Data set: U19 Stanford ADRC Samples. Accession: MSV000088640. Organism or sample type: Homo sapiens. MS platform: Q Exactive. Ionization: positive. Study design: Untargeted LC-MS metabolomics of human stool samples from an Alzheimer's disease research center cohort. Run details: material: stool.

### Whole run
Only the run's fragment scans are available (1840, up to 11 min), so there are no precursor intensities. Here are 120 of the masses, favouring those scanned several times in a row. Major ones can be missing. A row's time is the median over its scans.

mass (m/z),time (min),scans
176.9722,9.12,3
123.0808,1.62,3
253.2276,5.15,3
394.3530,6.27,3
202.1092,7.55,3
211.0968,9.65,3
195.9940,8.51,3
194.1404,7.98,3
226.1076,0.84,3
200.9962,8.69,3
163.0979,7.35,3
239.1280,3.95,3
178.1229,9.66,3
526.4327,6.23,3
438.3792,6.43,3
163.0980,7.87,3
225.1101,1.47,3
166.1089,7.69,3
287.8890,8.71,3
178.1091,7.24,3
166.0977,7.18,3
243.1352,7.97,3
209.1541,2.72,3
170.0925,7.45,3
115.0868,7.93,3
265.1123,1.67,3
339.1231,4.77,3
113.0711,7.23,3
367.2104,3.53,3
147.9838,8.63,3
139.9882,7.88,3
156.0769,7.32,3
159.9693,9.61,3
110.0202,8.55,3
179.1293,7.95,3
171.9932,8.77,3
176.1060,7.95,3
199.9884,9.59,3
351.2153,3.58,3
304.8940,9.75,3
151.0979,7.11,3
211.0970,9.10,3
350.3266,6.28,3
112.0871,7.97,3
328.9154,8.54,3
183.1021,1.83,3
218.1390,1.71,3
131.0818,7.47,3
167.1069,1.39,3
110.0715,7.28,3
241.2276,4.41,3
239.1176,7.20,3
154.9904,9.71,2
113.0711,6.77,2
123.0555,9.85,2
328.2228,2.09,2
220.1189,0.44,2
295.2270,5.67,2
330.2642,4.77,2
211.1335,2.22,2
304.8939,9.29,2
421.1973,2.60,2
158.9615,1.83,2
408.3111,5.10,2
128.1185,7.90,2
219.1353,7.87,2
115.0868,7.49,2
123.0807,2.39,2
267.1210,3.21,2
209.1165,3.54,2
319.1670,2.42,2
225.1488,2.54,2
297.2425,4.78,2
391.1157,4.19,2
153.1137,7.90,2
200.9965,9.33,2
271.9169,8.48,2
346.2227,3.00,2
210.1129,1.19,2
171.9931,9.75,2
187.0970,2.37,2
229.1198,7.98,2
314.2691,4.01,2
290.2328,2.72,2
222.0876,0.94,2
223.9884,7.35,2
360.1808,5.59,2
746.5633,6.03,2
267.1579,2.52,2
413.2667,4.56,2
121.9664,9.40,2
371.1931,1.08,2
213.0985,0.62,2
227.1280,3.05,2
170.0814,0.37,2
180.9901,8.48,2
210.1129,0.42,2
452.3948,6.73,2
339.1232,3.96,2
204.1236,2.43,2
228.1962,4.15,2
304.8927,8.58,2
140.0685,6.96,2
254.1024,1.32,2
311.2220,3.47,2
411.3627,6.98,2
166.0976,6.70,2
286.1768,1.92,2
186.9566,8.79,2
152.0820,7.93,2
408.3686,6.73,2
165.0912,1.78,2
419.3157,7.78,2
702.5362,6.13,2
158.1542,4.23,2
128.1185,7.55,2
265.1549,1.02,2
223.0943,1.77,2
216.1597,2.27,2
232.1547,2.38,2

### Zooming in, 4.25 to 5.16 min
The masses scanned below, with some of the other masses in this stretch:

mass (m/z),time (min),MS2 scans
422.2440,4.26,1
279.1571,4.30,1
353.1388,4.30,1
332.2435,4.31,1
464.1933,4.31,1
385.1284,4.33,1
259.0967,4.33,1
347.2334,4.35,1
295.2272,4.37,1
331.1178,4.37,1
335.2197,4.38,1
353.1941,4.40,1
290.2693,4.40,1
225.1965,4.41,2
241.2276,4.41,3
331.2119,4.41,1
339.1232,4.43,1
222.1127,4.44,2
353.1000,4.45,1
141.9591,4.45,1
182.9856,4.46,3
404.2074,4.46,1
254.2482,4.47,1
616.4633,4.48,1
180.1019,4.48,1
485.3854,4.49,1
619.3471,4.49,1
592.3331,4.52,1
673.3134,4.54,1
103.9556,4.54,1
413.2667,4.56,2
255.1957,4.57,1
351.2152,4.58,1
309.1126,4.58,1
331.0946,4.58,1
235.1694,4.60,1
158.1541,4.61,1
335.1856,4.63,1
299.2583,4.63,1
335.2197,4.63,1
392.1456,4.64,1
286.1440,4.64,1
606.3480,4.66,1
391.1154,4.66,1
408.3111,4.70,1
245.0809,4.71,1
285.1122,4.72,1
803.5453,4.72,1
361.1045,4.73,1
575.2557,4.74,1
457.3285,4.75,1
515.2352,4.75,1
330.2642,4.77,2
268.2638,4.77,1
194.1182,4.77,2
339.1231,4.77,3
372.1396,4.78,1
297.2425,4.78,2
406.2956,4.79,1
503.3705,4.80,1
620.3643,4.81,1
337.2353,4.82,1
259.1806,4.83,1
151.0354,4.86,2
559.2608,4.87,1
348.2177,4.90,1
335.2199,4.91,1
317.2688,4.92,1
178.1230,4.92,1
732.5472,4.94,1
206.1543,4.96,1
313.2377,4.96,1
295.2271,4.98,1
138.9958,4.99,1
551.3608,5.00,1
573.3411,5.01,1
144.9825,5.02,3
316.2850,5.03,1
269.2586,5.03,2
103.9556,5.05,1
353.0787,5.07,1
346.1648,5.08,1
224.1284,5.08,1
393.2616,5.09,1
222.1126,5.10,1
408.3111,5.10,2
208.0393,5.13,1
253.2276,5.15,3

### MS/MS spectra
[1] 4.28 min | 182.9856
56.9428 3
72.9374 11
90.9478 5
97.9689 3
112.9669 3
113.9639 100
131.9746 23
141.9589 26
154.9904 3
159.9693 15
Likely inorganic or metal-containing ion.

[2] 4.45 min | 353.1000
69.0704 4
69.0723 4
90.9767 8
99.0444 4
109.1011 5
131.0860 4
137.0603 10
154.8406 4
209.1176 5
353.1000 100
Best ion formula, uncertain: C18H18NaO6+.
Candidates for C18H18O6 [M+Na]+, with the chance of each:
0.05 COc1cc(O)c2c(c1)OCC(Cc1ccc(OC)c(O)c1)C2=O
0.04 COc1cc(CC2COc3cc(O)c(C)c(O)c3C2=O)ccc1O
0.03 COc1cc(O)c2c(c1)OCC(Cc1ccc(O)c(OC)c1)C2=O
0.03 COc1ccc(CC2COc3cc(O)cc(OC)c3C2=O)cc1O
0.85 something else
Assigned peaks:
69.0704 = C5H9+
99.0444 = C5H7O2+
109.1011 = C8H13+
131.0860 = C10H11+
137.0603 = C8H9O2+
353.1000 = C18H18NaO6+ precursor

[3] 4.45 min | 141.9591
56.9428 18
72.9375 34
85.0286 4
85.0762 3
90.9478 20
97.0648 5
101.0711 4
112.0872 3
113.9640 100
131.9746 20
Likely inorganic or metal-containing ion.

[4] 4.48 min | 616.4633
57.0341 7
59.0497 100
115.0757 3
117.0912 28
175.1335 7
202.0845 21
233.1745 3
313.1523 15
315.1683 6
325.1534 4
[M+NH4]+ of C30H62O11; best candidate, uncertain: PPG (10), CC(O)COC(C)COC(C)COC(C)COC(C)COC(C)COC(C)COC(C)COC(C)COC(C)CO. Likely class: Organooxygen compounds.
Candidates for C30H62O11 [M+NH4]+, with the chance of each:
0.65 PPG (10), CC(O)COC(C)COC(C)COC(C)COC(C)COC(C)COC(C)COC(C)COC(C)COC(C)CO
0.09 CC(O)COC(C)COC(C)COC(C)COC(C)COCC(C)OCC(C)OCC(C)OCC(C)OCC(C)O
0.26 something else
Assigned peaks:
57.0341 = C3H5O+
59.0497 = C3H7O+
117.0912 = C6H13O2+
175.1335 = C9H19O3+

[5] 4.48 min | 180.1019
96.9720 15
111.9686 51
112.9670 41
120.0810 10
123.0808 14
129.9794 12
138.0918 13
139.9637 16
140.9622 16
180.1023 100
Ion C10H14NO2+, likely [M+H]+ of C10H13NO2; structure open. Some main peaks are unassigned, so the spectrum may be mixed.

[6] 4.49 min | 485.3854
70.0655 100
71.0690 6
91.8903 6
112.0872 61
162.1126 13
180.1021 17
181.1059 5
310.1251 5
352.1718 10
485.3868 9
Candidate ion formulas, none certain: C29H49N4O2+ 0.11. Fragments with one fitting formula: 162.1126 C7H16NO3+, 112.0872 C5H10N3+, 70.0655 C4H8N+. Commonly read as 70.0655 (proline immonium), though other structures fit.

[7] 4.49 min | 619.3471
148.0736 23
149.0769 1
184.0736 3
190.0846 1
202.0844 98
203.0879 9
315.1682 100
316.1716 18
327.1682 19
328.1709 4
[M+Na]+ of C33H48N4O6, probably Stercobilinogen, CCC1C(=O)NC(Cc2[nH]c(Cc3[nH]c(CC4NC(=O)C(C)C4CC)c(C)c3CCC(=O)O)c(CCC(=O)O)c2C)C1C.
Candidates for C33H48N4O6 [M+Na]+, with the chance of each:
0.77 Stercobilinogen, CCC1C(=O)NC(Cc2[nH]c(Cc3[nH]c(CC4NC(=O)C(C)C4CC)c(C)c3CCC(=O)O)c(CCC(=O)O)c2C)C1C
0.23 something else
Assigned peaks:
148.0736 = C7H11NNaO+
202.0844 = C10H13NNaO2+
315.1682 = C16H24N2NaO3+
327.1682 = C17H24N2NaO3+

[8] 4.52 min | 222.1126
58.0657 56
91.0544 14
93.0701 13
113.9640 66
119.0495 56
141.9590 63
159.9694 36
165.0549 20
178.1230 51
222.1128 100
Best ion formula, uncertain: C12H16NO3+.
Assigned peaks:
58.0657 = C3H8N+ loss of C9H8O3
91.0544 = C7H7+ loss of C5H9NO3
93.0701 = C7H9+ loss of C5H7NO3
119.0495 = C8H7O+ loss of C4H9NO2
165.0549 = C9H9O3+ loss of C3H7N
178.1230 = C11H16NO+ loss of CO2
222.1128 = C12H16NO3+ precursor

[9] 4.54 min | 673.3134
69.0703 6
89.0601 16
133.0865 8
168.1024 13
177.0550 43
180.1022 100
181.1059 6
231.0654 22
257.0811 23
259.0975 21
Candidate ion formulas, none certain: C38H45N2O9+ 0.09. Fragments with one fitting formula: 168.1024 C9H14NO2+, 133.0865 C6H13O3+, 89.0601 C4H9O2+, 69.0703 C5H9+. Commonly read as 89.0601 (polyethylene glycol unit), though other structures fit.

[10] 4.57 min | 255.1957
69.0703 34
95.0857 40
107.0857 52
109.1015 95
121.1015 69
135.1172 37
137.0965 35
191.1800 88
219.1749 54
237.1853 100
Ion C15H27O3+, likely [M+H]+ of C15H26O3; structure open.
Assigned peaks:
69.0703 = C5H9+ loss of C10H18O3
95.0857 = C7H11+ loss of C8H16O3
107.0857 = C8H11+ loss of C7H16O3
109.1015 = C8H13+ loss of C7H14O3
121.1015 = C9H13+ loss of C6H14O3
135.1172 = C10H15+ loss of C5H12O3
137.0965 = C9H13O+ loss of C6H14O2
191.1800 = C14H23+ loss of CH2O2 + H2O
219.1749 = C15H23O+ loss of 2 H2O
237.1853 = C15H25O2+ loss of H2O

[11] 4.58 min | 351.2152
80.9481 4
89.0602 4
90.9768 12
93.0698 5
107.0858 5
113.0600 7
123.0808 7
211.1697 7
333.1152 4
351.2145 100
Best ion formula, uncertain: C18H32NaO5+. This ion alone may not settle the call.

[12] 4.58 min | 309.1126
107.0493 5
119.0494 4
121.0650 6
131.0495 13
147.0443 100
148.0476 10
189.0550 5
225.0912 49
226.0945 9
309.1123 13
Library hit: Bisdemethoxycurcumin; C19H16O4; [M+H]+; O=C(C=Cc1ccc(O)cc1)CC(=O)C=Cc1ccc(O)cc1. Alternative with the same formula: 5-hydroxy-1,7-bis(4-hydroxyphenyl)hepta-1,4,6-trien-3-one (O=C(C=Cc1ccc(O)cc1)C=C(O)C=Cc1ccc(O)cc1).
Assigned peaks:
107.0493 = C7H7O+
119.0494 = C8H7O+ loss of C11H10O3
121.0650 = C8H9O+ loss of C11H8O3
131.0495 = C9H7O+ loss of C10H10O3
147.0443 = C9H7O2+ loss of C10H10O2
189.0550 = C11H9O3+ loss of C8H8O
225.0912 = C15H13O2+ loss of C4H4O2
309.1123 = C19H17O4+ precursor

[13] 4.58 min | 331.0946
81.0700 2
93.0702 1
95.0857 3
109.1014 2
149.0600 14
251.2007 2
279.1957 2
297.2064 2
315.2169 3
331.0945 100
Comes out with scan 12, and the two masses fit one molecule, C19H16O4, as [M+H]+ there and [M+Na]+ here. [M+Na]+ of C19H16O4, probably Bisdemethoxycurcumin, O=C(C=Cc1ccc(O)cc1)CC(=O)C=Cc1ccc(O)cc1. Likely class: Diarylheptanoids. This ion alone may not settle the call.
Assigned peaks:
81.0700 = C6H9+
93.0702 = C7H9+
95.0857 = C7H11+
149.0600 = C9H9O2+ (piece *C(=O)C=Cc1ccc(O)cc1)
331.0945 = C19H16NaO4+ precursor

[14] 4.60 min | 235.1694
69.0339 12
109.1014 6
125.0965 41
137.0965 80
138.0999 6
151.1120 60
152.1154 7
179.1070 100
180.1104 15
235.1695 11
Ion C15H23O2+, likely [M+H]+ of C15H22O2; structure open.
Candidates for C15H22O2 [M+H]+, with the chance of each:
0.25 CC(C)=CC(=O)CC(C)C1CCC(C)=CC1=O
0.04 3,7,11-trimethyl-9-oxododeca-2,7,10-trienal, CC(C)=CC(=O)C=C(C)CCCC(C)=CC=O
0.03 CC(C)=CC(=O)CC1(C)C2CCC1(C)C(=O)C2
0.68 something else
Assigned peaks:
69.0339 = C4H5O+ loss of C11H18O
109.1014 = C8H13+ loss of C7H10O2
125.0965 = C8H13O+ loss of C7H10O
137.0965 = C9H13O+ loss of C6H10O
151.1120 = C10H15O+ loss of C5H8O
179.1070 = C11H15O2+ loss of C4H8
235.1695 = C15H23O2+ precursor

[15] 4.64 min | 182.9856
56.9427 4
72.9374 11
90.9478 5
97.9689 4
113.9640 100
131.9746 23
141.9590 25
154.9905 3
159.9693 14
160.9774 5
Likely inorganic or metal-containing ion.

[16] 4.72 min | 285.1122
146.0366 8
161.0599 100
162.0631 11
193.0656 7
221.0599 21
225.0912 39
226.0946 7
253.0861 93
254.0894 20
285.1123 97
[M+H-H2O]+ of C17H18O5; best candidate, uncertain: guaiacyl chalcone, COc1cc(C=CC(O)c2ccc(O)c(OC)c2)ccc1O.
Candidates, with the chance of each:
0.53 guaiacyl chalcone, COc1cc(C=CC(O)c2ccc(O)c(OC)c2)ccc1O as [M+H-H2O]+
0.04 COc1cc(C=C=Cc2ccc(O)c(OC)c2)ccc1O as [M+H]+
0.43 something else
Assigned peaks:
161.0599 = C10H9O2+ loss of C7H8O2
193.0656 = C14H9O+ loss of C3H8O3
221.0599 = C15H9O2+
225.0912 = C15H13O2+ loss of C2H4O2
253.0861 = C16H13O3+ loss of CH4O
285.1123 = C17H17O4+ precursor

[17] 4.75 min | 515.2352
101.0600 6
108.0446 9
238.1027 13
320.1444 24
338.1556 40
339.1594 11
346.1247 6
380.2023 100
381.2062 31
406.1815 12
Ion C31H32FN2O4+, likely [M+H]+ of C31H31FN2O4; structure open.
Candidates for C31H31FN2O4 [M+H]+, with the chance of each:
0.16 CC(C)c1c(C(=O)Nc2ccc(O)cc2)c(-c2ccccc2)c(-c2ccc(F)cc2)n1CCCCC(=O)O (in silico)
0.84 something else
Assigned peaks:
101.0600 = C5H9O2+
108.0446 = C6H6NO+
238.1027 = C16H13FN+
346.1247 = C22H17FNO2+ loss of C9H15NO2

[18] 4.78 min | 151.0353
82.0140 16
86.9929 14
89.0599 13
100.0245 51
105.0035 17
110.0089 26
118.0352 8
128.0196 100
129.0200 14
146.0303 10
Probably not a sample metabolite as such: magnesium adduct ion, MgC5H7N2O2+.

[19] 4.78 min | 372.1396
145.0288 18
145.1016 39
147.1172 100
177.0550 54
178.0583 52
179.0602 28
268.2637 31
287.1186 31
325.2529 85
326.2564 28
Fragments with one fitting formula: 147.1172 C11H15+, 145.1016 C11H13+.

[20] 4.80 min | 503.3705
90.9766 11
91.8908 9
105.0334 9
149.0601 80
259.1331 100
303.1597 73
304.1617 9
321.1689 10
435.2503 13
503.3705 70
Best ion formula, uncertain: C29H52NaO5+. This ion alone may not settle the call.

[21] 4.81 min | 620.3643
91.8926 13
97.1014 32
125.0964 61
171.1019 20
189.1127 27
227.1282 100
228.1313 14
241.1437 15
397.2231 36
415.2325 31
Best ion formula, uncertain: C30H54NO12+.
Assigned peaks:
97.1014 = C7H13+
125.0964 = C8H13O+
171.1019 = C9H15O3+
189.1127 = C9H17O4+
227.1282 = C12H19O4+
241.1437 = C13H21O4+
397.2231 = C21H33O7+
415.2325 = C21H35O8+

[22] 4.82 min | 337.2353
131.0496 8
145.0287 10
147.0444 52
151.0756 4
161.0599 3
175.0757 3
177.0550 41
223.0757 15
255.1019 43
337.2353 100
Best ion formula, uncertain: C18H34NaO4+.

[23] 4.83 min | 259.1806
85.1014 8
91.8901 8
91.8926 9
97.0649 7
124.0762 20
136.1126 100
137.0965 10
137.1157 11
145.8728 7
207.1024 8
Best ion formula, uncertain: C16H23N2O+.
Assigned peaks:
85.1014 = C6H13+ loss of C10H10N2O
97.0649 = C6H9O+ loss of C10H14N2
124.0762 = C7H10NO+ loss of C9H13N
136.1126 = C9H14N+ loss of C7H9NO
137.0965 = C9H13O+ loss of C7H10N2

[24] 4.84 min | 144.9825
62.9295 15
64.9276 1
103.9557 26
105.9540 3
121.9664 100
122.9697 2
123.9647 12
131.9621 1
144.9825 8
Likely inorganic or metal-containing ion.

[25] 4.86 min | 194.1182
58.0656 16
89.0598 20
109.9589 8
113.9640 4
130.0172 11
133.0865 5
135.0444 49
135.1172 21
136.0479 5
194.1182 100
Best ion formula, uncertain: C11H16NO2+.
Assigned peaks:
58.0656 = C3H8N+ loss of C8H8O2
135.0444 = C8H7O2+ loss of C3H9N
135.1172 = C10H15+ loss of CHNO2
194.1182 = C11H16NO2+ precursor

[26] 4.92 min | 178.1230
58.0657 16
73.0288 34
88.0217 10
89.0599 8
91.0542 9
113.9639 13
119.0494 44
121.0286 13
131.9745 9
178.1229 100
Best ion formula, uncertain: C11H16NO+.

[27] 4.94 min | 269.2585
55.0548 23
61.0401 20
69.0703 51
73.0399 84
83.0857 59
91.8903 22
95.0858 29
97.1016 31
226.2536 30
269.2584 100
Ion C16H33N2O+, likely [M+H]+ of C16H32N2O; structure open.
Assigned peaks:
55.0548 = C4H7+
69.0703 = C5H9+
73.0399 = C2H5N2O+ loss of C14H28
83.0857 = C6H11+ loss of C10H22N2O
95.0858 = C7H11+ loss of C9H22N2O
97.1016 = C7H13+ loss of C9H20N2O
226.2536 = C15H32N+ loss of HNCO
269.2584 = C16H33N2O+ precursor

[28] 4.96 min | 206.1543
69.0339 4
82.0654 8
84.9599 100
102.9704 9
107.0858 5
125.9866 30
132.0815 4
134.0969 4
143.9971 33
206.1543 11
Best ion formula, uncertain: C13H20NO+. Some main peaks are unassigned, so the spectrum may be mixed.

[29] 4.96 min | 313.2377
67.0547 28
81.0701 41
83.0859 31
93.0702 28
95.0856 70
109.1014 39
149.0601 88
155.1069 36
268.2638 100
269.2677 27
The ion is C18H33O4+.
Assigned peaks:
67.0547 = C5H7+
81.0701 = C6H9+
83.0859 = C6H11+
93.0702 = C7H9+
95.0856 = C7H11+
109.1014 = C8H13+
149.0601 = C9H9O2+
155.1069 = C9H15O2+ loss of C9H18O2

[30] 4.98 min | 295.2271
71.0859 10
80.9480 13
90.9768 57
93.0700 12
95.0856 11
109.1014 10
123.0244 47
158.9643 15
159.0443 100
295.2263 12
The ion is C18H31O3+.

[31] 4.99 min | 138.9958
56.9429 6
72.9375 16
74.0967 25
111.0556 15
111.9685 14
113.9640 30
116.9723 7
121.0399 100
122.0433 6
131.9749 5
Likely inorganic or metal-containing ion.

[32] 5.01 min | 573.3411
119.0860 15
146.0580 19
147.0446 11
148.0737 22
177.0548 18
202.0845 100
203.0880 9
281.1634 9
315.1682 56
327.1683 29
Fragments with one fitting formula: 119.0860 C9H11+.

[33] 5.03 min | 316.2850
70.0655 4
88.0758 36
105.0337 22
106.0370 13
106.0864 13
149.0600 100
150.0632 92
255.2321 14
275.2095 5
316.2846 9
The ion is C18H38NO3+.

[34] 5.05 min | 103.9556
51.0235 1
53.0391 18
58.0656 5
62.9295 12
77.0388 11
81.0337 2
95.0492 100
Not annotated.

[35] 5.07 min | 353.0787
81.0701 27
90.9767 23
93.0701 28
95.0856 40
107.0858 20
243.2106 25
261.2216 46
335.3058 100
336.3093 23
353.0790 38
Fragments with one fitting formula: 107.0858 C8H11+, 95.0856 C7H11+, 93.0701 C7H9+, 81.0701 C6H9+.

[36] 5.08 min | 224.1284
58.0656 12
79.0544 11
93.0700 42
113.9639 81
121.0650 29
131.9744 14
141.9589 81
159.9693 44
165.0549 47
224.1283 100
The ion is C12H18NO3+. This scan alone may not settle the call.

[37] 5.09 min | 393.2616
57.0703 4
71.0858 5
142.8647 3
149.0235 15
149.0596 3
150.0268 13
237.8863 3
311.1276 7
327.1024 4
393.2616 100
The ion is C21H38NaO5+. This scan alone may not settle the call.

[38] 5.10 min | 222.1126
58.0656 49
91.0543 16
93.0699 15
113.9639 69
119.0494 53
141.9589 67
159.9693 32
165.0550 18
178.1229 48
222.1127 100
Best ion formula, uncertain: C12H16NO3+.
Assigned peaks:
58.0656 = C3H8N+ loss of C9H8O3
91.0543 = C7H7+ loss of C5H9NO3
93.0699 = C7H9+ loss of C5H7NO3
119.0494 = C8H7O+ loss of C4H9NO2
165.0550 = C9H9O3+ loss of C3H7N
178.1229 = C11H16NO+ loss of CO2
222.1127 = C12H16NO3+ precursor

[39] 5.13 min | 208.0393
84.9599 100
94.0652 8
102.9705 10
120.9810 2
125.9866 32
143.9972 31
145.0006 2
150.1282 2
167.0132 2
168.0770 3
Probably not a sample metabolite as such: calcium adduct ion, CaC7H10N3O2+.

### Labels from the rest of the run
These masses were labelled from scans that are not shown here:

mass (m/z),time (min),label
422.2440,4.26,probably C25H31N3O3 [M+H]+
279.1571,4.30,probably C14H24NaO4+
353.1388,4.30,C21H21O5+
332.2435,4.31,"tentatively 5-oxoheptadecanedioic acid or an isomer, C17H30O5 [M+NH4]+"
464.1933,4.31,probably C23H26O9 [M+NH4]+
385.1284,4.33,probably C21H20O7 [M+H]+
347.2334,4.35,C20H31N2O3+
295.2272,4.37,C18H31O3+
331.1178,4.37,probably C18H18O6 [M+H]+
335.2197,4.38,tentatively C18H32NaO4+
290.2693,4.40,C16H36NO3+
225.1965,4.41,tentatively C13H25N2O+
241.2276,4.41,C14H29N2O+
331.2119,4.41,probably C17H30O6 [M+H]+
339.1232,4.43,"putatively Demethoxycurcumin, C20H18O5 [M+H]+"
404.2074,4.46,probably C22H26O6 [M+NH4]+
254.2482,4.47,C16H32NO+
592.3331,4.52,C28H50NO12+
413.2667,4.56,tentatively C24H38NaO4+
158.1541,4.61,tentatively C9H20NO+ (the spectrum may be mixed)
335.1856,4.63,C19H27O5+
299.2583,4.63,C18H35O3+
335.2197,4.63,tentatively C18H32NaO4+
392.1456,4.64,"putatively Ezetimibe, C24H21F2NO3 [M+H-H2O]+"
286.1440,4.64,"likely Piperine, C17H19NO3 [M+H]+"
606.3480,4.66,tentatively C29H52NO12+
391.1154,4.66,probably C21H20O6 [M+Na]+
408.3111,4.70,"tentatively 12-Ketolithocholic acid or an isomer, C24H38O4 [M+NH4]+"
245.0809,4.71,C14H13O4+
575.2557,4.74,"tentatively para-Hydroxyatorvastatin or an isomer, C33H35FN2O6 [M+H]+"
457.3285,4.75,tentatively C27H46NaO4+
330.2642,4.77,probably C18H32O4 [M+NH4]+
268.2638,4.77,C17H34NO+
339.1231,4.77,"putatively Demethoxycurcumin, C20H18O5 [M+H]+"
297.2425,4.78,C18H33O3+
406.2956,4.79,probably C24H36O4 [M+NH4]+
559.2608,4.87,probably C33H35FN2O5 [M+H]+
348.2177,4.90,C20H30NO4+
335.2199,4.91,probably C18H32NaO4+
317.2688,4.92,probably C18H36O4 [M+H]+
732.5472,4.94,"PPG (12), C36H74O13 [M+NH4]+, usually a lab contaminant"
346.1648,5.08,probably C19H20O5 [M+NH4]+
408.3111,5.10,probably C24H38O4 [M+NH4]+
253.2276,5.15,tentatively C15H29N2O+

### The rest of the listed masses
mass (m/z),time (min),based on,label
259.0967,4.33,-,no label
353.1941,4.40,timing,probably [M+Na]+ of the molecule that gives 331.2119 (C17H30O6)
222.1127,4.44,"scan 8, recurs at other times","tentatively C12H16NO3+ (perhaps background, or a peak's tail)"
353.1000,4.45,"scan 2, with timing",probably [M+Na]+ of the molecule that gives 331.1178 (C18H18O6)
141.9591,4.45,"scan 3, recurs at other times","probably an inorganic or metal-containing ion (perhaps background, or a peak's tail)"
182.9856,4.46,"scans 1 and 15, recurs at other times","probably an inorganic or metal-containing ion (perhaps background, or a peak's tail)"
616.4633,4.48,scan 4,"tentatively PPG (10), C30H62O11 [M+NH4]+, usually a lab contaminant"
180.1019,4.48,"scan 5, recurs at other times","probably C10H13NO2 [M+H]+ (the spectrum may be mixed) (perhaps background, or a peak's tail)"
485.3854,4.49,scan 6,no label
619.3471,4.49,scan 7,"likely Stercobilinogen, C33H48N4O6 [M+Na]+"
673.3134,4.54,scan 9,no label
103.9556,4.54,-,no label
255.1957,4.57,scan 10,probably C15H26O3 [M+H]+
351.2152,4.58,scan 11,tentatively C18H32NaO5+
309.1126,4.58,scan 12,"putatively Bisdemethoxycurcumin or an isomer, C19H16O4 [M+H]+"
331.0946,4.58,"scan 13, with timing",probably [M+Na]+ of the molecule that gives 309.1126 (putatively Bisdemethoxycurcumin or an isomer)
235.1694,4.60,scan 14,probably C15H22O2 [M+H]+
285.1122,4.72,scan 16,"tentatively guaiacyl chalcone, C17H18O5 [M+H-H2O]+"
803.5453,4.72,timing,probably [2M+Na]+ of the molecule that gives 408.3111 (tentatively 12-Ketolithocholic acid or an isomer)
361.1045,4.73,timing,probably [M+Na]+ of the molecule that gives 339.1231 (putatively Demethoxycurcumin)
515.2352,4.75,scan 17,probably C31H31FN2O4 [M+H]+
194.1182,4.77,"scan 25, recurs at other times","tentatively C11H16NO2+ (perhaps background, or a peak's tail)"
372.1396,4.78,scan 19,no label
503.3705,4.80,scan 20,tentatively C29H52NaO5+
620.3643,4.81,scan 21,tentatively C30H54NO12+
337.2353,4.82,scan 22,tentatively C18H34NaO4+
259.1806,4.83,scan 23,tentatively C16H23N2O+
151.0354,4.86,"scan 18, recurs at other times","probably a magnesium adduct ion (perhaps background, or a peak's tail)"
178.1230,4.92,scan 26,tentatively C11H16NO+
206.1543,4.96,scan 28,tentatively C13H20NO+ (the spectrum may be mixed)
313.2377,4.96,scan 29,C18H33O4+
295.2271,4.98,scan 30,probably C18H31O3+
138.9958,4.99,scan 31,probably an inorganic or metal-containing ion
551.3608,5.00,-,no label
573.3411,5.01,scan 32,no label
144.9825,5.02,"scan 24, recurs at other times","probably an inorganic or metal-containing ion (perhaps background, or a peak's tail)"
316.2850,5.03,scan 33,probably C18H38NO3+
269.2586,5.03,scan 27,probably C16H32N2O [M+H]+
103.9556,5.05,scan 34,no label
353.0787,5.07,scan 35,no label
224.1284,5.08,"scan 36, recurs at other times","probably C12H18NO3+ (perhaps background, or a peak's tail)"
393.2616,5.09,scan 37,probably C21H38NaO5+
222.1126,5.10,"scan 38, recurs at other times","tentatively C12H16NO3+ (perhaps background, or a peak's tail)"
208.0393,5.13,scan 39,probably a calcium adduct ion

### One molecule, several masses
- At 4.37 min, 2 masses probably come from one molecule, C18H18O6: 331.1178 [M+H]+ and 353.1000 [M+Na]+.
- At 4.41 min, 2 masses probably come from one molecule, C17H30O6: 331.2119 [M+H]+ and 353.1941 [M+Na]+.
- At 4.58 min, 2 masses probably come from one molecule, putatively Bisdemethoxycurcumin or an isomer (C19H16O4): 309.1126 [M+H]+ and 331.0946 [M+Na]+.
- At 4.70 min, 2 masses probably come from one molecule, tentatively 12-Ketolithocholic acid or an isomer (C24H38O4): 408.3111 [M+NH4]+ and 803.5453 [2M+Na]+.
- At 4.77 min, 2 masses probably come from one molecule, putatively Demethoxycurcumin (C20H18O5): 339.1231 [M+H]+ and 361.1045 [M+Na]+.